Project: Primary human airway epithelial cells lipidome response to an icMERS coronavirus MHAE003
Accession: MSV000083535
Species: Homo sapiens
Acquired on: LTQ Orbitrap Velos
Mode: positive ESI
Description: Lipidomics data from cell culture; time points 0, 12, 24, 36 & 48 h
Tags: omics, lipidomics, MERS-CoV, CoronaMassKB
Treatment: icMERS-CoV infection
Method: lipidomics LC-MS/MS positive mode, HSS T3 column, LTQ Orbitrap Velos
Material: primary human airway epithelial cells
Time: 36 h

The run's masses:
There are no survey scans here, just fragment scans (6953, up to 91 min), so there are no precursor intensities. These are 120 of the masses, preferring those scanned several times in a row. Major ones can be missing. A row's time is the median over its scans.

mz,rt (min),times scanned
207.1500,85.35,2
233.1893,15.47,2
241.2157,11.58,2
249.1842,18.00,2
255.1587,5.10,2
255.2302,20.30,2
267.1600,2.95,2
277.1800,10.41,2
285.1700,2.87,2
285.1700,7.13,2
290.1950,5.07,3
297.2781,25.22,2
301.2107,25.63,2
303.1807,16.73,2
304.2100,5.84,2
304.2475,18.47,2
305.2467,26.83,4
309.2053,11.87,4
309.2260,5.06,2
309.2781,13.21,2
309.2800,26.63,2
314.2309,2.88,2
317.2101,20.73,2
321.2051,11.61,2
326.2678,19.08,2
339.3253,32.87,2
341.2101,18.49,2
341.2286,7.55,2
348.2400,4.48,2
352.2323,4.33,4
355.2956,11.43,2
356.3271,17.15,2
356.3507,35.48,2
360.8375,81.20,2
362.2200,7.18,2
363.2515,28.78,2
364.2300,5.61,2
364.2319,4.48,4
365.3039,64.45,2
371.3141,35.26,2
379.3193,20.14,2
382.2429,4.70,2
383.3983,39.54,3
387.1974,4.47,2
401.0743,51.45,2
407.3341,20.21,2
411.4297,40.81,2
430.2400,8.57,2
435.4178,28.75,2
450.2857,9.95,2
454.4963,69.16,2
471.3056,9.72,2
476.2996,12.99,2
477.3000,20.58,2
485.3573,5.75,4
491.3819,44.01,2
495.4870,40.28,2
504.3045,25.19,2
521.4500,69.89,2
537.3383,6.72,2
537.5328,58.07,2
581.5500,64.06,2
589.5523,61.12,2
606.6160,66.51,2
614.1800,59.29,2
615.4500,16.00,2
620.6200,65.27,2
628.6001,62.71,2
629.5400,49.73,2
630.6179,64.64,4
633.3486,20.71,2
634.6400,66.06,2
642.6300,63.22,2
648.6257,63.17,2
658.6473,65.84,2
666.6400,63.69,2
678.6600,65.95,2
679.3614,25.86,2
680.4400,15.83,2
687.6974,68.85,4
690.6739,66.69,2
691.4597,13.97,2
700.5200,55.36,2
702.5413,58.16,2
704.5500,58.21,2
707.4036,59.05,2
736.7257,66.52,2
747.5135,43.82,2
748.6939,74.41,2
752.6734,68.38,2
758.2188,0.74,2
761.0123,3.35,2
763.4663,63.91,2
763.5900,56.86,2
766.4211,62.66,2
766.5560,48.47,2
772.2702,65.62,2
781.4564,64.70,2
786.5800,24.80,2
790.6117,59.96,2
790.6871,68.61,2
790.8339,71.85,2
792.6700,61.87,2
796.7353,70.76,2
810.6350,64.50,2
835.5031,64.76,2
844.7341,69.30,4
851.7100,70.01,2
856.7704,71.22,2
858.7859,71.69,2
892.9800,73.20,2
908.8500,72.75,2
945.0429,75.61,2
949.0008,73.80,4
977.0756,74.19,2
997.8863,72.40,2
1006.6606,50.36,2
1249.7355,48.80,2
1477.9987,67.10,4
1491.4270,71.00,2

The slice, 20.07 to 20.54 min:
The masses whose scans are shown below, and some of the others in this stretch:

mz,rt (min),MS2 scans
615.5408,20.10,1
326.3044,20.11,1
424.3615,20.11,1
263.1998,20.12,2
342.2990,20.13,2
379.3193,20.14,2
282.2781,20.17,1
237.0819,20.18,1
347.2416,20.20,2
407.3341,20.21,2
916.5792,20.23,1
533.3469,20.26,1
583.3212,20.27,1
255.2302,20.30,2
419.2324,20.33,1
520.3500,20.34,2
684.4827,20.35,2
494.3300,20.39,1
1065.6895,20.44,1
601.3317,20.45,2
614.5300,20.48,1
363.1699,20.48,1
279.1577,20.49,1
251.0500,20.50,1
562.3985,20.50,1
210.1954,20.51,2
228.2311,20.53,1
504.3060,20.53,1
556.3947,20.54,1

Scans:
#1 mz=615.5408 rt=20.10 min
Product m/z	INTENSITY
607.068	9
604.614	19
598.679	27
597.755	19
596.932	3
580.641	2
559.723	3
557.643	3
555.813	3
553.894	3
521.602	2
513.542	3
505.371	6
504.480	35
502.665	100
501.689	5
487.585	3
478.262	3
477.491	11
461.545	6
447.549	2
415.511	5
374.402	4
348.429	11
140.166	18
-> Likely inorganic or metal-containing ion.

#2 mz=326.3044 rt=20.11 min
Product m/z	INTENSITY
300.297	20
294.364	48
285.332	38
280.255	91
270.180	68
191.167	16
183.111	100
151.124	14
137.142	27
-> Ion formula C20H40NO2+; adduct and structure open. Some main peaks are unassigned, so the spectrum may be mixed.

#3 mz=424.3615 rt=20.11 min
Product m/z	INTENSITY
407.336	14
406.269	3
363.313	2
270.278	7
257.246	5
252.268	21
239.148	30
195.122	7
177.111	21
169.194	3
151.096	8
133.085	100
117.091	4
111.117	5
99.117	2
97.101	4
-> Mass differences fit NH3 to 407.336. Fragments: 407.336 C22H47O6+, 239.148 C10H23O6+, 195.122 C8H19O5+, 151.096 C6H15O4+. Likely Laureth-5, CCCCCCCCCCCCOCCOCCOCCOCCOCCO or a close isomer (C22H46O6, [M+NH4]+). Class: Organooxygen compounds.

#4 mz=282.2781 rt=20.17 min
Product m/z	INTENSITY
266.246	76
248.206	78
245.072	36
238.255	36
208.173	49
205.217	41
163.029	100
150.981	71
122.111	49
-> Ion C18H36NO+, likely [M+H]+ of C18H35NO; structure open. Some main peaks are unassigned, so the spectrum may be mixed.

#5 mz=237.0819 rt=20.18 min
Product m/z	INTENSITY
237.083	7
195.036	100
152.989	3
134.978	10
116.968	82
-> Likely inorganic or metal-containing ion.

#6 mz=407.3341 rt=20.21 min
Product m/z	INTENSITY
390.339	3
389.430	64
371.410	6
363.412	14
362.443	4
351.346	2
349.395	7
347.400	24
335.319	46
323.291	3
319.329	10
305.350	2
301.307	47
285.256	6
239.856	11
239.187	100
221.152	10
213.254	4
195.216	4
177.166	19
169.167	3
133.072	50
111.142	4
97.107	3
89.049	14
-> Tentative composition C22H47O6+. This scan alone may not settle the call. Some main peaks are unassigned, so the spectrum may be mixed.

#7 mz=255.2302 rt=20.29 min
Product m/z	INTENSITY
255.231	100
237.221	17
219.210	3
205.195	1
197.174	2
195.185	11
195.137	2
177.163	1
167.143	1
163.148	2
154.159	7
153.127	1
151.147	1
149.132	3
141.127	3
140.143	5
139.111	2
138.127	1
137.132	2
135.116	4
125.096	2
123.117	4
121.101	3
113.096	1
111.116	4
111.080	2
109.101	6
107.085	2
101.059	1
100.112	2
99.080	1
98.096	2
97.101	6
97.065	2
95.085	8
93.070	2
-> Mass differences fit H2O to 237.221, 2 H2O to 219.210. Assigned ions: 237.221 C16H29O+, 95.085 C7H11+. Ion C16H31O2+, likely [M+H]+ of C16H30O2; structure open.

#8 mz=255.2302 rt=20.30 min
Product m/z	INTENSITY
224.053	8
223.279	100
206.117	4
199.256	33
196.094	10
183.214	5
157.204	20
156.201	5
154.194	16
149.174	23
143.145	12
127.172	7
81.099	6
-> Tentative composition C16H31O2+. This scan alone may not settle the call. Some main peaks are unassigned, so the spectrum may be mixed.

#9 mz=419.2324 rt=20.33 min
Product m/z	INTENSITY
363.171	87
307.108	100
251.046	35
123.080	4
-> Mass differences fit C4H8 to 363.171. Assigned ions: 363.171 C20H28O4P+, 307.108 C16H20O4P+, 251.046 C12H12O4P+. [M+H]+ of C24H35O4P; a weak lead is CC(C)(C)c1ccc(OP(=O)(O)Oc2ccccc2C(C)(C)C)c(C(C)(C)C)c1 or something close to it. Class: Organic phosphoric acids and derivatives.
Chance of each structure for C24H35O4P [M+H]+:
CC(C)(C)c1ccc(OP(=O)(O)Oc2ccccc2C(C)(C)C)c(C(C)(C)C)c1 0.11
CC(C)(C)c1ccc(OP(=O)(O)Oc2ccc(C(C)(C)C)cc2C(C)(C)C)cc1 (in silico) 0.05
none of these 0.84

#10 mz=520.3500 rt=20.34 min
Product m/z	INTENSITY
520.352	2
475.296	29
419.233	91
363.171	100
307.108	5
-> Tentatively bis(2,4-ditert-butylphenyl) ethyl phosphate, CCOP(=O)(Oc1ccc(C(C)(C)C)cc1C(C)(C)C)Oc1ccc(C(C)(C)C)cc1C(C)(C)C (C30H47O4P, [M+NH4]+). This scan alone may not settle the call.
Chance of each structure for C30H47O4P [M+NH4]+:
bis(2,4-ditert-butylphenyl) ethyl phosphate, CCOP(=O)(Oc1ccc(C(C)(C)C)cc1C(C)(C)C)Oc1ccc(C(C)(C)C)cc1C(C)(C)C 0.55
none of these 0.45

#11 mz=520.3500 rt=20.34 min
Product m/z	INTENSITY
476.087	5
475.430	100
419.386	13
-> Tentative composition C30H51NO4P+. This scan alone may not settle the call. Some main peaks are unassigned, so the spectrum may be mixed.

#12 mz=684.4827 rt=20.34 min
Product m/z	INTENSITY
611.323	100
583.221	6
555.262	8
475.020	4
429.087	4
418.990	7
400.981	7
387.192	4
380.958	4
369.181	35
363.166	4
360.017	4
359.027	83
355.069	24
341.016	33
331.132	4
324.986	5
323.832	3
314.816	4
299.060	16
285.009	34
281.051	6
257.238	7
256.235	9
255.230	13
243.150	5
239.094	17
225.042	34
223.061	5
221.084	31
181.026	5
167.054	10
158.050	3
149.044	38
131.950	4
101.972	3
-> Likely siloxane background ion.

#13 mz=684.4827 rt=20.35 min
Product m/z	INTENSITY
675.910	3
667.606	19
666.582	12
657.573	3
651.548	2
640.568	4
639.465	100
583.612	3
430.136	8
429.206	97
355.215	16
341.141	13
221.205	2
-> Likely siloxane background ion. This scan alone may not settle the call.

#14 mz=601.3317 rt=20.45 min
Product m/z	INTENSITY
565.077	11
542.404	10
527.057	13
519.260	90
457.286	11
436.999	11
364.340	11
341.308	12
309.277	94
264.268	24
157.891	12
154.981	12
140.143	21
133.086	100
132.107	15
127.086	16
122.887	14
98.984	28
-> Fragments with one fitting formula: 140.143 C9H18N+, 133.086 C6H13O3+, 127.086 C6H11N2O+. No formula scored well. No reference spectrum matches.

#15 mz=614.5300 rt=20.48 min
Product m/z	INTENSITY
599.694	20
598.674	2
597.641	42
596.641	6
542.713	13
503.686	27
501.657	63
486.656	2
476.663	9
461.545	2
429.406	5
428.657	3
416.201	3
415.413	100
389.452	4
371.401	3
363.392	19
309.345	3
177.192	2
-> Likely inorganic or metal-containing ion.

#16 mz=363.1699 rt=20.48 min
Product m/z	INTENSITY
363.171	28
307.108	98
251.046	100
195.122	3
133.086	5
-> Mass differences fit C4H8 to 307.108. Assigned ions: 307.108 C16H20O4P+, 251.046 C12H12O4P+. Ion C20H28O4P+, likely [M+H]+ of C20H27O4P; structure open. Class: Organic phosphoric acids and derivatives.
Chance of each structure for C20H27O4P [M+H]+:
bis(4-tert-butylphenyl) hydrogen phosphate, CC(C)(C)c1ccc(OP(=O)(O)Oc2ccc(C(C)(C)C)cc2)cc1 0.28
bis(2-tert-butylphenyl) hydrogen phosphate, CC(C)(C)c1ccccc1OP(=O)(O)Oc1ccccc1C(C)(C)C 0.08
none of these 0.64

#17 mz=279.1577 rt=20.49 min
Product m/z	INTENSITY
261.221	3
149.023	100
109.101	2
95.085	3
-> [M+H]+ of C16H22O4; a weak lead is Dibutyl phthalate, CCCCOC(=O)c1ccccc1C(=O)OCCCC or something close to it. Class: Benzene and substituted derivatives.

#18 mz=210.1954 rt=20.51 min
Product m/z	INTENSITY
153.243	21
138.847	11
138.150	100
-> Ion formula C12H24N3+; adduct and structure open. This scan alone may not settle the call. Some main peaks are unassigned, so the spectrum may be mixed.

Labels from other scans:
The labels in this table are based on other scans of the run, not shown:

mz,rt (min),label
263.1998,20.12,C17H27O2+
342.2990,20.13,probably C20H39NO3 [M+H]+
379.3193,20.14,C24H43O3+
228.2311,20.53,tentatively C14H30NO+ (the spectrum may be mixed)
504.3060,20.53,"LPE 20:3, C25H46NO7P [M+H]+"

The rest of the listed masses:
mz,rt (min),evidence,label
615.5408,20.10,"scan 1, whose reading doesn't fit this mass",no label
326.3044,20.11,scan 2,probably C20H40NO2+ (the spectrum may be mixed)
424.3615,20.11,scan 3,"likely Laureth-5 or an isomer, C22H46O6 [M+NH4]+, usually a lab contaminant"
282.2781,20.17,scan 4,probably C18H35NO [M+H]+ (the spectrum may be mixed)
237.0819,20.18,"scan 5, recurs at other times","probably an inorganic or metal-containing ion (perhaps background, or a peak's tail)"
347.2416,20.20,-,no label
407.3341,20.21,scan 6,tentatively C22H47O6+ (the spectrum may be mixed)
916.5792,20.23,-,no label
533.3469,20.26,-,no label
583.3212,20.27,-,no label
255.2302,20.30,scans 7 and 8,probably C16H30O2 [M+H]+
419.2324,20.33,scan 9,"tentatively CC(C)(C)c1ccc(OP(=O)(O)Oc2ccccc2C(C)(C)C)c(C(C)(C)C)c1 or an isomer, C24H35O4P [M+H]+, usually a lab contaminant"
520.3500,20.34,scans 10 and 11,"tentatively bis(2,4-ditert-butylphenyl) ethyl phosphate, C30H47O4P [M+NH4]+, usually a lab contaminant"
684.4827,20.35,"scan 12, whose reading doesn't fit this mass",no label
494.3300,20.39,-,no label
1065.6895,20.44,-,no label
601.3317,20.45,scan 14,no label
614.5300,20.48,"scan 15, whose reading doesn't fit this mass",no label
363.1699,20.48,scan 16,probably C20H27O4P [M+H]+
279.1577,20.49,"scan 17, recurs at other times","tentatively Dibutyl phthalate or an isomer, C16H22O4 [M+H]+, usually a lab contaminant (perhaps background, or a peak's tail)"
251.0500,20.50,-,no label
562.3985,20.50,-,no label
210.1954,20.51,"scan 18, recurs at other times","probably C12H24N3+ (the spectrum may be mixed) (perhaps background, or a peak's tail)"
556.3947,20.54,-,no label